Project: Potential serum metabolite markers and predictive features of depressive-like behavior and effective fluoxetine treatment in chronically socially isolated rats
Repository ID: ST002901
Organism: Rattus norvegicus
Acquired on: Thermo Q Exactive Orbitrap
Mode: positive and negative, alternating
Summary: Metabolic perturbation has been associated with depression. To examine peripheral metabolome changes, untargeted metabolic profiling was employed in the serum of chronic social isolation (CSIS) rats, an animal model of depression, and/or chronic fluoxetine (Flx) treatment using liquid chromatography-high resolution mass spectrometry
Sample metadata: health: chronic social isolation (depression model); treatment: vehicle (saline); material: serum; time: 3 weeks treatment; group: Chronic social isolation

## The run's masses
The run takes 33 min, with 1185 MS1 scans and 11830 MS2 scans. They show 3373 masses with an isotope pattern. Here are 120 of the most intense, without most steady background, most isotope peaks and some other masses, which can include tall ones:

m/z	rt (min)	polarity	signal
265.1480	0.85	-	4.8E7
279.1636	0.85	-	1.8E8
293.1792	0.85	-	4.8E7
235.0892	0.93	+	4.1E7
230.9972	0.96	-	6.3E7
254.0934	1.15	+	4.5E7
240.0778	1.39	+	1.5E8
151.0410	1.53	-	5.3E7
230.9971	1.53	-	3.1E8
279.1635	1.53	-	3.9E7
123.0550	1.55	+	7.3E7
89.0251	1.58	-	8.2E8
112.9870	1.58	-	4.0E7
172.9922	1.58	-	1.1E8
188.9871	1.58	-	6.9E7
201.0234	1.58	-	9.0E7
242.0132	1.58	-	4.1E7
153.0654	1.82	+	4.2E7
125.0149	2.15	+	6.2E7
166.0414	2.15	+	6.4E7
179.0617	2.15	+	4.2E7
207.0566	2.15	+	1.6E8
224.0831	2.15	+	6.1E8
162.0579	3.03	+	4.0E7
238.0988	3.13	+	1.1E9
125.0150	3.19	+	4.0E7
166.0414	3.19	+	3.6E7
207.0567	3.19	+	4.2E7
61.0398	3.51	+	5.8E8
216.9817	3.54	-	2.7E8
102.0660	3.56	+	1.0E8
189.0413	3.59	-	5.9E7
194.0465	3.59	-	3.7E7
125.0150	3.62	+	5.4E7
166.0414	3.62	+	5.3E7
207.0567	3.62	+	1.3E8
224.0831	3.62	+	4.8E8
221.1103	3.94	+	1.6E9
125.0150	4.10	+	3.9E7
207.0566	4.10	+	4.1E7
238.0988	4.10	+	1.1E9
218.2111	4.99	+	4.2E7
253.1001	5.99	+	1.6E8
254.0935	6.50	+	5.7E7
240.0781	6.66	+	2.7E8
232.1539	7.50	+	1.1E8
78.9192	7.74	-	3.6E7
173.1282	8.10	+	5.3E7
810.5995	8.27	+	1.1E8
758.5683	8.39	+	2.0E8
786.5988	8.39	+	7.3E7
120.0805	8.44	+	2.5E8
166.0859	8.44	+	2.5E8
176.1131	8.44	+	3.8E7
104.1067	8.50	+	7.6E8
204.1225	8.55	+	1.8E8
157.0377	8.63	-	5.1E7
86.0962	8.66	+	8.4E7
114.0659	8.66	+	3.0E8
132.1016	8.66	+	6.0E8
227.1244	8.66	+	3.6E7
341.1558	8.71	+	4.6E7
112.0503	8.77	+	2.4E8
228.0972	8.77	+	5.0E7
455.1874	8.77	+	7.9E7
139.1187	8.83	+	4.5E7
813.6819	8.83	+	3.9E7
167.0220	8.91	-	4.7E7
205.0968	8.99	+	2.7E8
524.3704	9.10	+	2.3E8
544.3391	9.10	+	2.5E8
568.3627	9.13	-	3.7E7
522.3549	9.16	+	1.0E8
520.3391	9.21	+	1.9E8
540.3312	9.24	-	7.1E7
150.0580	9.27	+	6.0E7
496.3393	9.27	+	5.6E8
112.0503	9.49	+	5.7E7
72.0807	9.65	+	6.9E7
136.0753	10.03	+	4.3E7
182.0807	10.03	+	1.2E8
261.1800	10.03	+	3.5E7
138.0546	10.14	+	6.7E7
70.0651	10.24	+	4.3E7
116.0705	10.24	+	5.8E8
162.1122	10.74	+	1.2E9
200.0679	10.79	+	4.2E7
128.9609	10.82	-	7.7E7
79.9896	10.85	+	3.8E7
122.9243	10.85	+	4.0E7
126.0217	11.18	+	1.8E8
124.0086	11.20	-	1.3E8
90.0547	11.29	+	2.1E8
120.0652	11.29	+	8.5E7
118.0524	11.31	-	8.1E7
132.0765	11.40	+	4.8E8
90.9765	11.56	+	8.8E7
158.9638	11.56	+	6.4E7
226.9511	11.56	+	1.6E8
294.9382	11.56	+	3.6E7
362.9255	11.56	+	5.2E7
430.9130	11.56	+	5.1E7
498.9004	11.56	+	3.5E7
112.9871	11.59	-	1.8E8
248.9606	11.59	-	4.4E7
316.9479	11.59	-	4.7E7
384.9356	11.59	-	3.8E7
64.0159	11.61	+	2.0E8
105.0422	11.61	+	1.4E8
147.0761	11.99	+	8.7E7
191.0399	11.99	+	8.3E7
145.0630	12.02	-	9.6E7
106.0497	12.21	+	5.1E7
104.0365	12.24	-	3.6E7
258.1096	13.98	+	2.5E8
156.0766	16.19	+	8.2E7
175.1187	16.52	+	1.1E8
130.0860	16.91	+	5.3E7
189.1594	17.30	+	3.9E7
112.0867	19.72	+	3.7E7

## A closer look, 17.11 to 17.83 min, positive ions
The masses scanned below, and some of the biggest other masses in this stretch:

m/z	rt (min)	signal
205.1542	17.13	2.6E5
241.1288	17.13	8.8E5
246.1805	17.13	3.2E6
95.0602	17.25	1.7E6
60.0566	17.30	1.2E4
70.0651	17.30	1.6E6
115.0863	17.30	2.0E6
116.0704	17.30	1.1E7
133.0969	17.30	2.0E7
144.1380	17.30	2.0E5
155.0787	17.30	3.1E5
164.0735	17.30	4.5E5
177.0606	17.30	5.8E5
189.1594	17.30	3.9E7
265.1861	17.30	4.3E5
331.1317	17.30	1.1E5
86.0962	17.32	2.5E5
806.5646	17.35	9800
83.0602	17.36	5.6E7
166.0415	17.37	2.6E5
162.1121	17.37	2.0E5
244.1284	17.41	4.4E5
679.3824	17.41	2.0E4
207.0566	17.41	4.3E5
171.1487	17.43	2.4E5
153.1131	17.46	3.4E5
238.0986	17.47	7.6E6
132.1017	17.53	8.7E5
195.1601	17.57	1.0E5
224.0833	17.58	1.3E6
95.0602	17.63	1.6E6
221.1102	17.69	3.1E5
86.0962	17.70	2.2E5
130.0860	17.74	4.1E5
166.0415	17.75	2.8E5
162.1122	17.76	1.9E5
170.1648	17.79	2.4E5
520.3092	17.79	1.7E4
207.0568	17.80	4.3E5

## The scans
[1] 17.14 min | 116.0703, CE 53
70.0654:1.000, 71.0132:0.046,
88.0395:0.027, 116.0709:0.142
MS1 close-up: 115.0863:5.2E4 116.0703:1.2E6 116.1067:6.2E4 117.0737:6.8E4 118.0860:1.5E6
Composition C5H10NO2+; not identified further. (p = 1.00). Class: Carboxylic acids and derivatives. Possibly formed in the source.
Annotated peaks: 116.0709 = C5H10NO2+ (precursor); 71.0132 = C3H3O2+; 70.0654 = C4H8N+

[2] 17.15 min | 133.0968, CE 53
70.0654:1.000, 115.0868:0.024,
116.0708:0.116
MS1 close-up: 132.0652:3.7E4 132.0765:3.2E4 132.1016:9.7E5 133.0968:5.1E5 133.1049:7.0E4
Likely Ornithine, NCCCC(N)C(=O)O (C5H12N2O2, [M+H]+). (p = 0.83).
Structure candidates for C5H12N2O2 [M+H]+, most likely first: 83% Ornithine, NCCCC(N)C(=O)O; 17% something else
Annotated peaks: 116.0708 = C5H10NO2+; 70.0654 = C4H8N+

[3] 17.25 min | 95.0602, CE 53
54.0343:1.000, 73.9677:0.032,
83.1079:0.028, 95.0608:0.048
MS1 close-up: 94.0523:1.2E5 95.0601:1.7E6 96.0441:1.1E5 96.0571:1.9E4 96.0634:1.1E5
Composition C5H7N2+; not identified further. (p = 0.98).
Annotated peaks: 95.0608 = C5H7N2+ (precursor); 54.0343 = C3H4N+

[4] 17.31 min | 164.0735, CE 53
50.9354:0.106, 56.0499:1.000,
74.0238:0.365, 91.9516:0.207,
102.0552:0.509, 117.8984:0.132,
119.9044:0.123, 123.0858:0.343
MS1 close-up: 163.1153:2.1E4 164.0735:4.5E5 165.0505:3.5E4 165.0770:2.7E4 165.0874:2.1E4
Likely S-methylmethionine, C[S+](C)CCC(N)C(=O)O (C6H14NO2S, [M]+). (p = 0.89).
Structure candidates for C6H14NO2S [M]+, most likely first: 89% S-methylmethionine, C[S+](C)CCC(N)C(=O)O; 11% something else
Annotated peaks: 102.0552 = C4H8NO2+ from *CCC(N)C(=O)O; 74.0238 = C2H4NO2+; 56.0499 = C3H6N+

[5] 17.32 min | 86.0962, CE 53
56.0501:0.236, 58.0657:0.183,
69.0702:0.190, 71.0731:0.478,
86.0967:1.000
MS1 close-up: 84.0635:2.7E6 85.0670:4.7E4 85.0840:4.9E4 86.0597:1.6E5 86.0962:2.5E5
Composition C5H12N+; not identified further. (p = 1.00).
Annotated peaks: 86.0967 = C5H12N+ (precursor); 69.0702 = C5H9+; 58.0657 = C3H8N+; 56.0501 = C3H6N+

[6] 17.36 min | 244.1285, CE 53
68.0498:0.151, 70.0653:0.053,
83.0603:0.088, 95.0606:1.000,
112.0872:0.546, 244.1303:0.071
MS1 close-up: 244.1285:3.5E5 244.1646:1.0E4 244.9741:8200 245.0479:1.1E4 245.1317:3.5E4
Ion C10H18N3O4+, likely [M+H]+ of C10H17N3O4; structure open. (p = 0.99).
Annotated peaks: 244.1303 = C10H18N3O4+ (precursor); 112.0872 = C5H10N3+; 95.0606 = C5H7N2+; 83.0603 = C4H7N2+; 70.0653 = C4H8N+; 68.0498 = C4H6N+

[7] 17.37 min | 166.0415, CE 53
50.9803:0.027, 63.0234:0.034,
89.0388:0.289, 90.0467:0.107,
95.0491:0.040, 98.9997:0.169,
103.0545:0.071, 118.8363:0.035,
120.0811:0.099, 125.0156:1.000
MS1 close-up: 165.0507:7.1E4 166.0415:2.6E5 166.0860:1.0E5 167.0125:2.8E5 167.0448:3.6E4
Composition C9H9ClN+; not identified further. (p = 0.99).
Annotated peaks: 125.0156 = C7H6Cl+; 103.0545 = C8H7+; 98.9997 = C5H4Cl+; 90.0467 = C7H6+•; 89.0388 = C7H5+

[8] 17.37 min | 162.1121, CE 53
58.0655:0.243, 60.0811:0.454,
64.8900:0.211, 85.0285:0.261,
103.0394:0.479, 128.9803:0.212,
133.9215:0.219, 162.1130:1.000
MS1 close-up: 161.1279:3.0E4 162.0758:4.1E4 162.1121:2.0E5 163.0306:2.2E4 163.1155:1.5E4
Composition C7H16NO3+; not identified further. (p = 1.00).
Annotated peaks: 162.1130 = C7H16NO3+ (precursor); 103.0394 = C4H7O3+; 85.0285 = C4H5O2+; 60.0811 = C3H10N+; 58.0655 = C3H8N+

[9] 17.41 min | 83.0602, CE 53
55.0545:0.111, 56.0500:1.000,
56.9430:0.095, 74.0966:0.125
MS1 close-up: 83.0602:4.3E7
Ion C4H7N2+, likely [M+H]+ of C4H6N2; structure open. (p = 0.97).
Structure candidates for C4H6N2 [M+H]+, most likely first: 21% Fomepizole, Cc1cn[nH]c1; 7% 4-methylimidazole, Cc1cnc[nH]1; 72% something else
Annotated peaks: 56.0500 = C3H6N+

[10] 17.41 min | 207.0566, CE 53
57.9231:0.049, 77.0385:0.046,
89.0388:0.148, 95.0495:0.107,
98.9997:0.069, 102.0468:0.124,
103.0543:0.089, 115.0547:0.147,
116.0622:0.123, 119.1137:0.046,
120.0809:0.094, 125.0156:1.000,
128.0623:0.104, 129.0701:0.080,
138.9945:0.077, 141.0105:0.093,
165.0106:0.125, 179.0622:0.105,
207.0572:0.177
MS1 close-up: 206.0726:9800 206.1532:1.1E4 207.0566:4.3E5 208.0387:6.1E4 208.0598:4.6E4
Composition C12H12ClO+; not identified further. (p = 0.99).
Structure candidates for C12H13ClO2 [M+H-H2O]+, most likely first: 15% 2-(2-chlorophenyl)-2-hydroxycyclohexan-1-one, O=C1CCCCC1(O)c1ccccc1Cl; 85% something else
Annotated peaks: 207.0572 = C12H12ClO+ (precursor); 179.0622 = C11H12Cl+; 165.0106 = C9H6ClO+; 141.0105 = C7H6ClO+; 138.9945 = C7H4ClO+; 129.0701 = C10H9+; 128.0623 = C10H8+•; 125.0156 = C7H6Cl+; 116.0622 = C9H8+•; 115.0547 = C9H7+; 103.0543 = C8H7+; 102.0468 = C8H6+•; 98.9997 = C5H4Cl+; 95.0495 = C6H7O+; 89.0388 = C7H5+; 77.0385 = C6H5+

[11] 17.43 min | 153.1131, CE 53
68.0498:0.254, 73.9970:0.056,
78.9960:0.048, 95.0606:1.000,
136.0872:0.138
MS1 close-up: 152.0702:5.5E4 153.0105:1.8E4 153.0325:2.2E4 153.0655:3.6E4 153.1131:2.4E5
Composition C7H13N4+; not identified further. (p = 1.00).
Annotated peaks: 136.0872 = C7H10N3+; 95.0606 = C5H7N2+; 68.0498 = C4H6N+

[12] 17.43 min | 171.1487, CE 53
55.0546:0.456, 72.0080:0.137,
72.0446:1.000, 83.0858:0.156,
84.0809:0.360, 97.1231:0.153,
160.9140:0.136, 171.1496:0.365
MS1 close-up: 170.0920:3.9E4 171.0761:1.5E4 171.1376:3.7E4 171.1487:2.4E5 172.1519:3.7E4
Ion C9H19N2O+, likely [M+H]+ of C9H18N2O; structure open. (p = 0.94).
Annotated peaks: 171.1496 = C9H19N2O+ (precursor); 84.0809 = C5H10N+; 83.0858 = C6H11+; 72.0446 = C3H6NO+; 55.0546 = C4H7+

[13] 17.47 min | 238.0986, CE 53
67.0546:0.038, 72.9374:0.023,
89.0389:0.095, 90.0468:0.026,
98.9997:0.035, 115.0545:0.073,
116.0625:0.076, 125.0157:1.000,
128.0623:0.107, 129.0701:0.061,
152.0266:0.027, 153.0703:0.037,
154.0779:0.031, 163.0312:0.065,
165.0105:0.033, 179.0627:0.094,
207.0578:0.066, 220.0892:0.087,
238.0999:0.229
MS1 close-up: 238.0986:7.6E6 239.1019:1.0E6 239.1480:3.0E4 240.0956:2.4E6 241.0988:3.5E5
[M+H]+, C13H16ClNO, CNC1(c2ccccc2Cl)CCCCC1=O, Ketamine [level 2] Isomers are not excluded. Compound class: Benzenoids / Benzene and substituted derivatives.
Annotated peaks: 238.0999 = C13H17ClNO+ (precursor); 165.0105 = C9H6ClO+; 163.0312 = C10H8Cl+; 152.0266 = C8H7ClN+; 129.0701 = C10H9+; 128.0623 = C10H8+•; 125.0157 = C7H6Cl+ chlorobenzyl; 115.0545 = C9H7+; 98.9997 = C5H4Cl+; 89.0389 = C7H5+; 67.0546 = C5H7+

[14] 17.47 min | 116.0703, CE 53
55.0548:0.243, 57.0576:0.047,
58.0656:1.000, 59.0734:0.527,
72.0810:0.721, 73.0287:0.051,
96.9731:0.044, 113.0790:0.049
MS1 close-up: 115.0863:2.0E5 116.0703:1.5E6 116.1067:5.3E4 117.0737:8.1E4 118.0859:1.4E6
This mass peaks at the same time as that of scan 2, and together they fit one molecule, C5H12N2O2, as [M+H]+ there and [M+H-NH3]+ here. So this ion is probably C5H10NO2+.
Annotated peaks: 73.0287 = C3H5O2+; 72.0810 = C4H10N+; 58.0656 = C3H8N+; 55.0548 = C4H7+

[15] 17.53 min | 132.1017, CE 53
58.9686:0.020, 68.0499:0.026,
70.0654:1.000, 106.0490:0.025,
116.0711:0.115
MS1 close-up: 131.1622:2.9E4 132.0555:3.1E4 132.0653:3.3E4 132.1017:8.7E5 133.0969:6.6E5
Composition C6H14NO2+; not identified further. (p = 0.99).
Structure candidates for C6H13NO2 [M+H]+, most likely first: 35% 2-[2-(aziridin-1-yl)ethoxy]ethanol, OCCOCCN1CC1; 65% something else
Annotated peaks: 116.0711 = C5H10NO2+; 70.0654 = C4H8N+

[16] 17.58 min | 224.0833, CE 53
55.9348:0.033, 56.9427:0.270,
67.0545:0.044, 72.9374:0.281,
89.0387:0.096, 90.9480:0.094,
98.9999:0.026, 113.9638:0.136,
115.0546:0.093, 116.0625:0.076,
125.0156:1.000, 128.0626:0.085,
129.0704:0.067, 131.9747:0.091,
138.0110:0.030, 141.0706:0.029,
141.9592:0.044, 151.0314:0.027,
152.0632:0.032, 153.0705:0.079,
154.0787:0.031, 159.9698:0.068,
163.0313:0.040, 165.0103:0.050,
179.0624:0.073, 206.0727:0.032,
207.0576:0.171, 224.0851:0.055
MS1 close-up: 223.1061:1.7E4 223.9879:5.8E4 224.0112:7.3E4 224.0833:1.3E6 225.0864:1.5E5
Composition C12H15ClNO+; not identified further. (p = 1.00).
Annotated peaks: 224.0851 = C12H15ClNO+ (precursor); 207.0576 = C12H12ClO+; 179.0624 = C11H12Cl+; 165.0103 = C9H6ClO+; 129.0704 = C10H9+; 125.0156 = C7H6Cl+; 115.0546 = C9H7+; 89.0387 = C7H5+; 67.0545 = C5H7+

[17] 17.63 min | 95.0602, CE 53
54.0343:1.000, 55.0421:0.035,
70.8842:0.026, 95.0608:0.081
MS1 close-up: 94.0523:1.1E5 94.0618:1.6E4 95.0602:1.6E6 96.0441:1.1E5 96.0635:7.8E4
Composition C5H7N2+; not identified further. (p = 0.97).
Annotated peaks: 95.0608 = C5H7N2+ (precursor); 54.0343 = C3H4N+

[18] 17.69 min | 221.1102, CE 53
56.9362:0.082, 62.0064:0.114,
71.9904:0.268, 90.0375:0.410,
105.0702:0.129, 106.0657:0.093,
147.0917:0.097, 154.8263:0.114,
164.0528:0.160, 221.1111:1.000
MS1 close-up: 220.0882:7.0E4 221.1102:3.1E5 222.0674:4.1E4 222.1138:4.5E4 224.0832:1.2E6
C12H16N2S, [M+H]+: Xylazine or an isomer (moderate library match). Cc1cccc(C)c1NC1=NCCCS1. (Benzene and substituted derivatives).
Annotated peaks: 221.1111 = C12H17N2S+ (precursor); 164.0528 = C9H10NS+; 147.0917 = C9H11N2+; 106.0657 = C7H8N+; 105.0702 = C8H9+; 90.0375 = C3H8NS+; 71.9904 = C2H2NS+; 62.0064 = CH4NS+

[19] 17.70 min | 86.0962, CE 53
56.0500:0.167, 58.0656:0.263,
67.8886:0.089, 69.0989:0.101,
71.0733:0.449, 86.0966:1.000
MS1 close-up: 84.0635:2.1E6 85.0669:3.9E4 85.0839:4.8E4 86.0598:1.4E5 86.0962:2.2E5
Composition C5H12N+; not identified further. (p = 1.00).
Annotated peaks: 86.0966 = C5H12N+ (precursor); 58.0656 = C3H8N+; 56.0500 = C3H6N+

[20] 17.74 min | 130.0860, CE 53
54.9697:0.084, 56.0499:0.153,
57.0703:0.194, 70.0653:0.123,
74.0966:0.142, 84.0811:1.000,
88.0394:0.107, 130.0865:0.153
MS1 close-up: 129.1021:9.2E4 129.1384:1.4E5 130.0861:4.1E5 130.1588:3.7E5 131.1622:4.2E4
Ion C6H12NO2+, likely [M+H]+ of C6H11NO2; structure open. (p = 0.97). Class: Carboxylic acids and derivatives.
Structure candidates for C6H11NO2 [M+H]+, most likely first: 17% Pipecolic acid, O=C(O)C1CCCCN1; 4% 2-iminohexanoic acid, CCCCC(=N)C(=O)O; 79% something else
Annotated peaks: 130.0865 = C6H12NO2+ (precursor); 88.0394 = C3H6NO2+; 84.0811 = C5H10N+; 74.0966 = C4H12N+; 70.0653 = C4H8N+; 57.0703 = C4H9+; 56.0499 = C3H6N+

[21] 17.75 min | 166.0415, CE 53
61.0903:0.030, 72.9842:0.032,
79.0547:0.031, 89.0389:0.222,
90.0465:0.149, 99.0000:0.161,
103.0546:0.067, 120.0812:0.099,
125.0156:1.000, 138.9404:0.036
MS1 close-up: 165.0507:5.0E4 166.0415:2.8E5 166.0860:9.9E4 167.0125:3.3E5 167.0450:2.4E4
Composition C9H9ClN+; not identified further. (p = 0.99). Class: Benzene and substituted derivatives.
Annotated peaks: 125.0156 = C7H6Cl+; 103.0546 = C8H7+; 99.0000 = C5H4Cl+; 90.0465 = C7H6+•; 89.0389 = C7H5+

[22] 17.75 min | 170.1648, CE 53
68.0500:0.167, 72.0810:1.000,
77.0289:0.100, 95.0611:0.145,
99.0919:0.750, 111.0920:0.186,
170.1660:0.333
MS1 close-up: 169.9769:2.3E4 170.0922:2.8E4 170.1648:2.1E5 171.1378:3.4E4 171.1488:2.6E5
Composition C9H20N3+; not identified further. (p = 1.00).
Annotated peaks: 170.1660 = C9H20N3+ (precursor); 111.0920 = C6H11N2+; 99.0919 = C5H11N2+; 72.0810 = C4H10N+; 68.0500 = C4H6N+

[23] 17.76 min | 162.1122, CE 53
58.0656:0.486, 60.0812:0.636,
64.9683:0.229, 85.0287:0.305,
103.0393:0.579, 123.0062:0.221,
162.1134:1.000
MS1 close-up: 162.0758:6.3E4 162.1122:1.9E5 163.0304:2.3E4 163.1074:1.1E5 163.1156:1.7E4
Composition C7H16NO3+; not identified further. (p = 1.00).
Annotated peaks: 162.1134 = C7H16NO3+ (precursor); 103.0393 = C4H7O3+; 85.0287 = C4H5O2+; 60.0812 = C3H10N+; 58.0656 = C3H8N+

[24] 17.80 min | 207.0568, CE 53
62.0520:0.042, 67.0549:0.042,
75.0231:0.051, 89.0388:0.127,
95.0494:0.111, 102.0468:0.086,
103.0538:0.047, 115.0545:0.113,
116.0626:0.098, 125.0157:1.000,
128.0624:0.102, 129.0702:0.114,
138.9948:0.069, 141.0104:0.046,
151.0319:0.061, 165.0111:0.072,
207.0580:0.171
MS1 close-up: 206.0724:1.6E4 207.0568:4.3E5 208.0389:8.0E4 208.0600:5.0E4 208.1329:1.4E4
Composition C12H12ClO+; not identified further. (p = 0.99).
Annotated peaks: 207.0580 = C12H12ClO+ (precursor); 165.0111 = C9H6ClO+; 151.0319 = C9H8Cl+; 141.0104 = C7H6ClO+; 138.9948 = C7H4ClO+; 129.0702 = C10H9+; 128.0624 = C10H8+•; 125.0157 = C7H6Cl+; 115.0545 = C9H7+; 103.0538 = C8H7+; 95.0494 = C6H7O+; 89.0388 = C7H5+; 67.0549 = C5H7+

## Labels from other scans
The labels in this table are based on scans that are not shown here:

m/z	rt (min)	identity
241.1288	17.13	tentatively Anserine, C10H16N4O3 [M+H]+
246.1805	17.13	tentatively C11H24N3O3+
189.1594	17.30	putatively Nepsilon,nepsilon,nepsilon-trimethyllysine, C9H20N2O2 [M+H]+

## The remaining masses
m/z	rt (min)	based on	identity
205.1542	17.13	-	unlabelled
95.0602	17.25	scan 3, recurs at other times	C5H7N2+ (perhaps background, or a peak's tail)
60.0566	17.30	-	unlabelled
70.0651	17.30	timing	probably an in-source fragment of the molecule that gives 133.0969 (likely Ornithine)
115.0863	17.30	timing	probably [M+H-H2O]+ of the molecule that gives 133.0969 (likely Ornithine)
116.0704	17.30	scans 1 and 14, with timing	probably [M+H-NH3]+ of the molecule that gives 133.0969 (likely Ornithine)
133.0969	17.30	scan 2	likely Ornithine, C5H12N2O2 [M+H]+
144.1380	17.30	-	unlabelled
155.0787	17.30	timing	probably [M+Na]+ of the molecule that gives 133.0969 (likely Ornithine)
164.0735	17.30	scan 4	likely S-methylmethionine, C6H14NO2S [M]+
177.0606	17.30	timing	probably [M+2Na-H]+ of the molecule that gives 133.0969 (likely Ornithine)
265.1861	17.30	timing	probably [2M+H]+ of the molecule that gives 133.0969 (likely Ornithine)
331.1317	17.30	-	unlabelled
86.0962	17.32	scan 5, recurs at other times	C5H12N+ (perhaps background, or a peak's tail)
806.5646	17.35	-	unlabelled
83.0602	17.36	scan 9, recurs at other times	probably C4H6N2 [M+H]+ (perhaps background, or a peak's tail)
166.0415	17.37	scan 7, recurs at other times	C9H9ClN+ (perhaps background, or a peak's tail)
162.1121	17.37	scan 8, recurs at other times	C7H16NO3+ (perhaps background, or a peak's tail)
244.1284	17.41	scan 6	probably C10H17N3O4 [M+H]+
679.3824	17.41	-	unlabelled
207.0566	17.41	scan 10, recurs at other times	C12H12ClO+ (perhaps background, or a peak's tail)
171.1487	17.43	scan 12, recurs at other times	probably C9H18N2O [M+H]+ (perhaps background, or a peak's tail)
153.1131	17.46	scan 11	C7H13N4+
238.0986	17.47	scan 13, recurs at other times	putatively Ketamine, C13H16ClNO [M+H]+ (perhaps background, or a peak's tail)
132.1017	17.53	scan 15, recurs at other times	C6H14NO2+ (perhaps background, or a peak's tail)
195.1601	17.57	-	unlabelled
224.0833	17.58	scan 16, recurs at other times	C12H15ClNO+ (perhaps background, or a peak's tail)
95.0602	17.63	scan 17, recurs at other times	C5H7N2+ (perhaps background, or a peak's tail)
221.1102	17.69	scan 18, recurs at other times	tentatively Xylazine or an isomer, C12H16N2S [M+H]+ (perhaps background, or a peak's tail)
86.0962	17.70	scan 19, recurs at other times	C5H12N+ (perhaps background, or a peak's tail)
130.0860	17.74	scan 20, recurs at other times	probably C6H11NO2 [M+H]+ (perhaps background, or a peak's tail)
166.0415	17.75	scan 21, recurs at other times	C9H9ClN+ (perhaps background, or a peak's tail)
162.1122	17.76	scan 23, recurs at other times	C7H16NO3+ (perhaps background, or a peak's tail)
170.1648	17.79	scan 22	C9H20N3+
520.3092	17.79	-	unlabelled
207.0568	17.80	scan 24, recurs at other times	C12H12ClO+ (perhaps background, or a peak's tail)

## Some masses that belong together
- At 17.30 min, 7 masses probably come from one molecule, likely Ornithine (C5H12N2O2): 133.0969 [M+H]+, 155.0787 [M+Na]+, 115.0863 [M+H-H2O]+, 177.0606 [M+2Na-H]+, 265.1861 [2M+H]+, 116.0704 [M+H-NH3]+ and 70.0651 fragment.